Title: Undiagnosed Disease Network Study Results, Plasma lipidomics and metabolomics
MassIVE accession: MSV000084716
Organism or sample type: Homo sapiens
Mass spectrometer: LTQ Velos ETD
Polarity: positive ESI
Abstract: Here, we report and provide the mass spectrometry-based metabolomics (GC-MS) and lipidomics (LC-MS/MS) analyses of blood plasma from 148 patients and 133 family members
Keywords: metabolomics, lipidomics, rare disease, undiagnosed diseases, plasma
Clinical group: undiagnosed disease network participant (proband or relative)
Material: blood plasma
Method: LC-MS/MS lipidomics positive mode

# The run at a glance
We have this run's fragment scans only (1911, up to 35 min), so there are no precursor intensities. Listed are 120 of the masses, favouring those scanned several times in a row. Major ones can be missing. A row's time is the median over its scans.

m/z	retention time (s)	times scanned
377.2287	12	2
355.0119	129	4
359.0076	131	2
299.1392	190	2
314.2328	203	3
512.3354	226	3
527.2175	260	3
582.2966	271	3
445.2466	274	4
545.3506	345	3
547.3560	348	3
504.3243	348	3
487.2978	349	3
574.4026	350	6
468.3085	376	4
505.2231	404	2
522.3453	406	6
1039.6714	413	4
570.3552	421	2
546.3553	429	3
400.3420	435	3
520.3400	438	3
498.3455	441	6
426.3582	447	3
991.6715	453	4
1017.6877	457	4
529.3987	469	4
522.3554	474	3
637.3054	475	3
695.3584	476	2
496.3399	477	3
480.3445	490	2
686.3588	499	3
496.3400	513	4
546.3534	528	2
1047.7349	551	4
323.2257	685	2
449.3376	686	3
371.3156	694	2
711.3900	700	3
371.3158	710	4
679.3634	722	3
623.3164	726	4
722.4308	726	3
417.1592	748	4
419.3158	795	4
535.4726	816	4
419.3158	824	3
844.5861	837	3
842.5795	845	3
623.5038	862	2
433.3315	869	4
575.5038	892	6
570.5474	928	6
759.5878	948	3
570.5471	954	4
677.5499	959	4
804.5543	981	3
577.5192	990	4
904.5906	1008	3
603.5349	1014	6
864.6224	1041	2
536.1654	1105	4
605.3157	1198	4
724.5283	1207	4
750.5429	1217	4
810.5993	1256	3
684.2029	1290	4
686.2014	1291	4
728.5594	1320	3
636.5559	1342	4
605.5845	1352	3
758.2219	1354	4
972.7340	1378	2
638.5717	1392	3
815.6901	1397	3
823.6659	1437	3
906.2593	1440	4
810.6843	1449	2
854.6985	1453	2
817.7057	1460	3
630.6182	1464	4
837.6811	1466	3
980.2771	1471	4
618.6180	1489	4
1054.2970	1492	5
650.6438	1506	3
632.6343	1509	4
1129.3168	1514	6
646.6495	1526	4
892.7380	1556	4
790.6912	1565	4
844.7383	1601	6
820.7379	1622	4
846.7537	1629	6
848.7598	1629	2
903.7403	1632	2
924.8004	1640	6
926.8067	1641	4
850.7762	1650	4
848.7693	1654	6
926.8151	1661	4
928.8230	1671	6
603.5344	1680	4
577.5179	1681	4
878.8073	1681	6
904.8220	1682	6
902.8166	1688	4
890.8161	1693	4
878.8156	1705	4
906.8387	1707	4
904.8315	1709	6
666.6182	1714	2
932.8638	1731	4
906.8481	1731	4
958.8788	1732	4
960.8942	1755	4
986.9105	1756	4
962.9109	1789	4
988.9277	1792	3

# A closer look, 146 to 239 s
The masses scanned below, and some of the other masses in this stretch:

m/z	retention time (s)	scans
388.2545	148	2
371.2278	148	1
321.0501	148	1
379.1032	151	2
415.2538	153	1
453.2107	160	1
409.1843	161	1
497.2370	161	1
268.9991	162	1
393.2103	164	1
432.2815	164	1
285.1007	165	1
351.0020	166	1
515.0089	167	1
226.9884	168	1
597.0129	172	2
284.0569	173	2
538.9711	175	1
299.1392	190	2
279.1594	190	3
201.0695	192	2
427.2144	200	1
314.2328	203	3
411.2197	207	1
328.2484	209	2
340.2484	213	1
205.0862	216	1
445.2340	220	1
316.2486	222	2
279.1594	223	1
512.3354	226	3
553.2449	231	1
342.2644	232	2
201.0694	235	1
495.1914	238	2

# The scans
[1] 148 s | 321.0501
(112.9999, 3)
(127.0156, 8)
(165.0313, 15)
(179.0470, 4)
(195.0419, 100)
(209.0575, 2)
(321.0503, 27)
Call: Formula candidates: C8H19O9P2+, score 0.68; C14H15ClNaO5+, score 0.10. Top candidate: [M+H]+ of C8H18O9P2. Assuming C8H19O9P2+: fragment formulas: 195.0419 C6H12O5P+, 165.0313 C5H10O4P+, 127.0156 C2H8O4P+.

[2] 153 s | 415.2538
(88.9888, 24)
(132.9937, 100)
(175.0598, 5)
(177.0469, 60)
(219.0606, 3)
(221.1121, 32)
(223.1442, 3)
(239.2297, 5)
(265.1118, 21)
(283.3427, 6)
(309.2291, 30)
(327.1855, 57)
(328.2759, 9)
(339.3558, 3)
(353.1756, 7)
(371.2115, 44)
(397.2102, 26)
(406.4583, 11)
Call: Composition C18H39O10+; not identified further. This scan alone may not settle the call. Some main peaks are unassigned, so the spectrum may be mixed.

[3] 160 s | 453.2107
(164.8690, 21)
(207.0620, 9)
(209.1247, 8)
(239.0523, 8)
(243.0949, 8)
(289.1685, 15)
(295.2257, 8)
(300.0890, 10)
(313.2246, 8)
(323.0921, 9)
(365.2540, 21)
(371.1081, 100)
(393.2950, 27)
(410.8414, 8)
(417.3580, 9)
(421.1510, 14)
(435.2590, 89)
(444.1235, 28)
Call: Tentative composition C21H34NaO9+. This scan alone may not settle the call.

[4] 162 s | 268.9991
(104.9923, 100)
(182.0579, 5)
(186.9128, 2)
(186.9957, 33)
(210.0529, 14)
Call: Tentative composition C10H7Cl2N4O+. This scan alone may not settle the call. Some main peaks are unassigned, so the spectrum may be mixed.

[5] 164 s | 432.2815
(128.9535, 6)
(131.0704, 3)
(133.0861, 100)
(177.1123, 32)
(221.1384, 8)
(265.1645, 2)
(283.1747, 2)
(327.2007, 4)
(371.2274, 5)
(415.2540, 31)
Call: C18H38O10, seen as [M+NH4]+; assigned to Nonaethylene glycol, OCCOCCOCCOCCOCCOCCOCCOCCOCCO. (p = 0.92). Likely class: Organooxygen compounds.
Peak formulas, by exact mass:
  m/z 415.2540 C18H39O10+ (NH3 lost)
  m/z 371.2274 C16H35O9+ (piece *OCCOCCOCCOCCOCCOCCOCCOCCO)
  m/z 221.1384 C10H21O5+ (piece *CCOCCOCCOCCOCCO)
  m/z 177.1123 C8H17O4+ (piece *CCOCCOCCOCCO)
  m/z 133.0861 C6H13O3+ (piece *CCOCCOCCO)
Structure candidates for C18H38O10 [M+NH4]+, most likely first:
  Nonaethylene glycol, OCCOCCOCCOCCOCCOCCOCCOCCOCCO, p=0.92
  other, p=0.08

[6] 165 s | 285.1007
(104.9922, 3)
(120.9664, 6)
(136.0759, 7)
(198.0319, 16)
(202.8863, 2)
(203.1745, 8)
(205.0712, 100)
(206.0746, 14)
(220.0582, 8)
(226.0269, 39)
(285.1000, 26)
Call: Mass differences fit C3H9N to 226.0269. Small ions: 136.0759 C8H10NO+.

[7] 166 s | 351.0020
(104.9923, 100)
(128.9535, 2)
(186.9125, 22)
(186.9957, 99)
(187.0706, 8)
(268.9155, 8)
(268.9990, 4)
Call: Reads as salt cluster ion (C8H12O8Na5+). (p = 0.97)

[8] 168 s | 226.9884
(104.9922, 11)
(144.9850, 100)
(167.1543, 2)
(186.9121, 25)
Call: Reads as salt cluster ion (C4H7O5Na4+). (p = 0.97)

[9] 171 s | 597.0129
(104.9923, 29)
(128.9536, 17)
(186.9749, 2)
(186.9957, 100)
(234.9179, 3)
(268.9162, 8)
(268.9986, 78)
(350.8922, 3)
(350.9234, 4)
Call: Reads as salt cluster ion (C14H21O14Na8+). (p = 0.94)

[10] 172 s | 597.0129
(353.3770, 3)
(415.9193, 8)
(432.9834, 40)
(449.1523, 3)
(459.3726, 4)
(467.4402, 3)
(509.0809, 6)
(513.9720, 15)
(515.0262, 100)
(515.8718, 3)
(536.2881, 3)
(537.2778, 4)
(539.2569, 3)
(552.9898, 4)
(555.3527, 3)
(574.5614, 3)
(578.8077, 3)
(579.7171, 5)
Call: Reads as salt cluster ion (C14H21O14Na8+). This scan alone may not settle the call. (p = 0.92)

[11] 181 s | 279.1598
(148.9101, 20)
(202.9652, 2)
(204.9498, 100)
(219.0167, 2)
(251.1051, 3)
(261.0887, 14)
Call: Tentative composition C16H23O4+. This scan alone may not settle the call. Some main peaks are unassigned, so the spectrum may be mixed.

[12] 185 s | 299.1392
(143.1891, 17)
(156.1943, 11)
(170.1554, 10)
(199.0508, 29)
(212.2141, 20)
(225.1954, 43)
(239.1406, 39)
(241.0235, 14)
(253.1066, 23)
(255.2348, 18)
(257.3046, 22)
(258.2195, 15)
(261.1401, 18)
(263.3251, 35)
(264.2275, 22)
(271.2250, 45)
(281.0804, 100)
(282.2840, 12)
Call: Tentative composition C17H19N2O3+. This scan alone may not settle the call. Some main peaks are unassigned, so the spectrum may be mixed.

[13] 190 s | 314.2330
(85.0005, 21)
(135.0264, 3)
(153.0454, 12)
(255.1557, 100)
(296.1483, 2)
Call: Tentative composition C17H32NO4+. This scan alone may not settle the call. Some main peaks are unassigned, so the spectrum may be mixed.

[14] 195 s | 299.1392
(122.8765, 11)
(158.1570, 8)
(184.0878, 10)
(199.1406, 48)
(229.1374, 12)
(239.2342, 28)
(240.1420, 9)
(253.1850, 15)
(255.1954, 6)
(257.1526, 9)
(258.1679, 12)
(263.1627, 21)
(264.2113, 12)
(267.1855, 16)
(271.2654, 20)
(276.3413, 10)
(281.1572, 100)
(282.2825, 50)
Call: Tentative composition C17H19N2O3+. This scan alone may not settle the call. Some main peaks are unassigned, so the spectrum may be mixed.

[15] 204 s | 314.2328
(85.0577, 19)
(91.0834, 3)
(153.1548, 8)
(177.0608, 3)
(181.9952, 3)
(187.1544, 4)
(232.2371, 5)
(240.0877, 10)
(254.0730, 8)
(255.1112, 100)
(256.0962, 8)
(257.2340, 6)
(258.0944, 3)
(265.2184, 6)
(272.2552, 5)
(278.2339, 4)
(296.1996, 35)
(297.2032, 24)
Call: Composition C17H32NO4+; not identified further. This scan alone may not settle the call. Some main peaks are unassigned, so the spectrum may be mixed.

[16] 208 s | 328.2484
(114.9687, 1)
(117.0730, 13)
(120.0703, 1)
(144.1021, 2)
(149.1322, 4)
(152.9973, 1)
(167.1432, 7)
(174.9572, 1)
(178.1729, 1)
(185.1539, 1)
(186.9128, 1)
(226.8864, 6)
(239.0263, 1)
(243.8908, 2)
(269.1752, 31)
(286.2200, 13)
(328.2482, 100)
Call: Composition C18H34NO4+; not identified further. (p = 0.98). Likely class: Fatty Acyls. This scan alone may not settle the call.
Peak formulas, by exact mass:
  m/z 328.2482 C18H34NO4+ precursor
  m/z 269.1752 C15H25O4+ (C3H9N lost)
  m/z 185.1539 C11H21O2+
  m/z 167.1432 C11H19O+
  m/z 149.1322 C11H17+
  m/z 144.1021 C7H14NO2+

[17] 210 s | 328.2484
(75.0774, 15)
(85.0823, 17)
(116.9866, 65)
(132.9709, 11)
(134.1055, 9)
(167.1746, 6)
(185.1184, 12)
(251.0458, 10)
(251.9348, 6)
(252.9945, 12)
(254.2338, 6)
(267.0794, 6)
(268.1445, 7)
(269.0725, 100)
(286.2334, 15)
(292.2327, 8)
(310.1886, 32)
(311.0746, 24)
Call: Composition C18H34NO4+; not identified further. This scan alone may not settle the call. Some main peaks are unassigned, so the spectrum may be mixed.

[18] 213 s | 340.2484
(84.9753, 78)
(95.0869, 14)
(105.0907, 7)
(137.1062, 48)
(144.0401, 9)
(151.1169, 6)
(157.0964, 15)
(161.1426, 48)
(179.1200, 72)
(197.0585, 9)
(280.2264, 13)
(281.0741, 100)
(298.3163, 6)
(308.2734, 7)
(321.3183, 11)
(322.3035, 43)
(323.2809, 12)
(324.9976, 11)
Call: Tentative composition C19H34NO4+. This scan alone may not settle the call. Some main peaks are unassigned, so the spectrum may be mixed.

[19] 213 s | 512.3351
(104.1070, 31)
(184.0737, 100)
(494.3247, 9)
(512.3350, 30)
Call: A weak lead: LPC 16:0;O, C24H50NO8P, [M+H]+. (p = 0.99).
Peak formulas, by exact mass:
  m/z 512.3350 C24H51NO8P+ precursor
  m/z 494.3247 C24H49NO7P+ (H2O lost)
  m/z 184.0737 C5H15NO4P+
  m/z 104.1070 C5H14NO+

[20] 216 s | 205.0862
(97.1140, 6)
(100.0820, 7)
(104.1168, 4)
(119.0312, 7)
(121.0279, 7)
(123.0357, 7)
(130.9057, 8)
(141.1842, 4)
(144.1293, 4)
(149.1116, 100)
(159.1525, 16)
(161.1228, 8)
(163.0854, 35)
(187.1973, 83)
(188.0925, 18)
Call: Tentative composition C12H13O3+. This scan alone may not settle the call. Some main peaks are unassigned, so the spectrum may be mixed.

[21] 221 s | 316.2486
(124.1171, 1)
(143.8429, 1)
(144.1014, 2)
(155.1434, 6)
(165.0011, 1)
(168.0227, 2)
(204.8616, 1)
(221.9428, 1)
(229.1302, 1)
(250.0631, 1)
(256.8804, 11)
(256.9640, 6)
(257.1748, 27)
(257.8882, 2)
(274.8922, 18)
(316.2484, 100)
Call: Composition C17H34NO4+; not identified further.

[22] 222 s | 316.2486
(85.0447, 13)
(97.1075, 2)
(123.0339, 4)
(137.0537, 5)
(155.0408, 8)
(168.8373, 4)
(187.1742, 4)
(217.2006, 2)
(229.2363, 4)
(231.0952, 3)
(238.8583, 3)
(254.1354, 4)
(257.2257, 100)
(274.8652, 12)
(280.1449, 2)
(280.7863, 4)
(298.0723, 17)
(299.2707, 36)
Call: Tentative composition C17H34NO4+. This scan alone may not settle the call. Some main peaks are unassigned, so the spectrum may be mixed.

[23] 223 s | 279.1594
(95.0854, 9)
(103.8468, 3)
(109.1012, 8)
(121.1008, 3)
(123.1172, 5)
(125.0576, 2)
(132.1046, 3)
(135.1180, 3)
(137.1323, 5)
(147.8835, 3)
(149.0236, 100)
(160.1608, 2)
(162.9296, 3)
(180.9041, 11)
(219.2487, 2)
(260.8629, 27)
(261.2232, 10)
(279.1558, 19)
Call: Likely formula C16H22O4 ([M+H]+, ion C16H23O4+). (p = 0.84). Likely class: Benzene and substituted derivatives.
Peak formulas, by exact mass:
  m/z 149.0236 C8H5O3+
  m/z 137.1323 C10H17+
  m/z 123.1172 C9H15+
  m/z 109.1012 C8H13+
  m/z 95.0854 C7H11+

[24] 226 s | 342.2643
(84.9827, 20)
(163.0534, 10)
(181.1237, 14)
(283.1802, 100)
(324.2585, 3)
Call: Tentative composition C19H36NO4+. This scan alone may not settle the call.

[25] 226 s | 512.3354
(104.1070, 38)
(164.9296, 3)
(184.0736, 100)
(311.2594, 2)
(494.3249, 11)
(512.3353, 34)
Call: A weak lead: LPC 16:0;O, C24H50NO8P, [M+H]+. (p = 0.99).
Peak formulas, by exact mass:
  m/z 512.3353 C24H51NO8P+ precursor
  m/z 494.3249 C24H49NO7P+ (H2O lost)
  m/z 184.0736 C5H15NO4P+
  m/z 104.1070 C5H14NO+

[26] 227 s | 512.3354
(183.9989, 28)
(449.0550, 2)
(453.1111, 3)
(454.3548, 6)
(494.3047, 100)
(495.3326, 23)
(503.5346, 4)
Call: Composition C24H51NO8P+; not identified further. This scan alone may not settle the call.

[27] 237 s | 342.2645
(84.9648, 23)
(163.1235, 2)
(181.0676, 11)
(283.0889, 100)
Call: Tentative composition C19H36NO4+. This scan alone may not settle the call. Some main peaks are unassigned, so the spectrum may be mixed.

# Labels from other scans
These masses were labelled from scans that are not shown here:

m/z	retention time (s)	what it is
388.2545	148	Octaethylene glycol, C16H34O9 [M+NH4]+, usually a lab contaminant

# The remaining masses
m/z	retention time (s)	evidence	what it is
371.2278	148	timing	probably [M+H]+ of the molecule that gives 388.2545 (Octaethylene glycol), usually a lab contaminant
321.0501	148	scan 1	unknown
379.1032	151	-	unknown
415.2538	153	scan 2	probably C18H39O10+ (the spectrum may be mixed)
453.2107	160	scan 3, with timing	tentatively C21H34NaO9+, though it may just be [M+K]+ of the molecule that gives 432.2815 (Nonaethylene glycol), usually a lab contaminant
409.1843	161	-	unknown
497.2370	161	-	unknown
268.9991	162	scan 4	tentatively C10H7Cl2N4O+ (the spectrum may be mixed)
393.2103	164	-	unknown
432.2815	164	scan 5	Nonaethylene glycol, C18H38O10 [M+NH4]+, usually a lab contaminant
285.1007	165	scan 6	unknown
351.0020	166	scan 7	probably a salt cluster ion
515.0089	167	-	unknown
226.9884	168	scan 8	probably a salt cluster ion
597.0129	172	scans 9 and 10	probably a salt cluster ion
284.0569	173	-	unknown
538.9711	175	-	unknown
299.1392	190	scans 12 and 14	tentatively C17H19N2O3+ (the spectrum may be mixed)
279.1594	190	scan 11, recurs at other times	tentatively C16H23O4+ (the spectrum may be mixed) (perhaps background, or a peak's tail)
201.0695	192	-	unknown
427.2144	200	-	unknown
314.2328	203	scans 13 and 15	tentatively C17H32NO4+ (the spectrum may be mixed)
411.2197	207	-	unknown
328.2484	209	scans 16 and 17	probably C18H34NO4+
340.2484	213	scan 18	tentatively C19H34NO4+ (the spectrum may be mixed)
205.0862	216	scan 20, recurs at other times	tentatively C12H13O3+ (the spectrum may be mixed) (perhaps background, or a peak's tail)
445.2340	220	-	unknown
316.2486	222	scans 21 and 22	probably C17H34NO4+
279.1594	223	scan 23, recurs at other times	probably C16H22O4 [M+H]+ (perhaps background, or a peak's tail)
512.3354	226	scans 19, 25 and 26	tentatively LPC 16:0;O, C24H50NO8P [M+H]+
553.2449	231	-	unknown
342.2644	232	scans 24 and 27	tentatively C19H36NO4+
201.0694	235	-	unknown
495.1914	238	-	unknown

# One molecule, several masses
- At 148 s, 2 masses probably come from one molecule, Octaethylene glycol (C16H34O9), usually a lab contaminant: 388.2545 [M+NH4]+ and 371.2278 [M+H]+.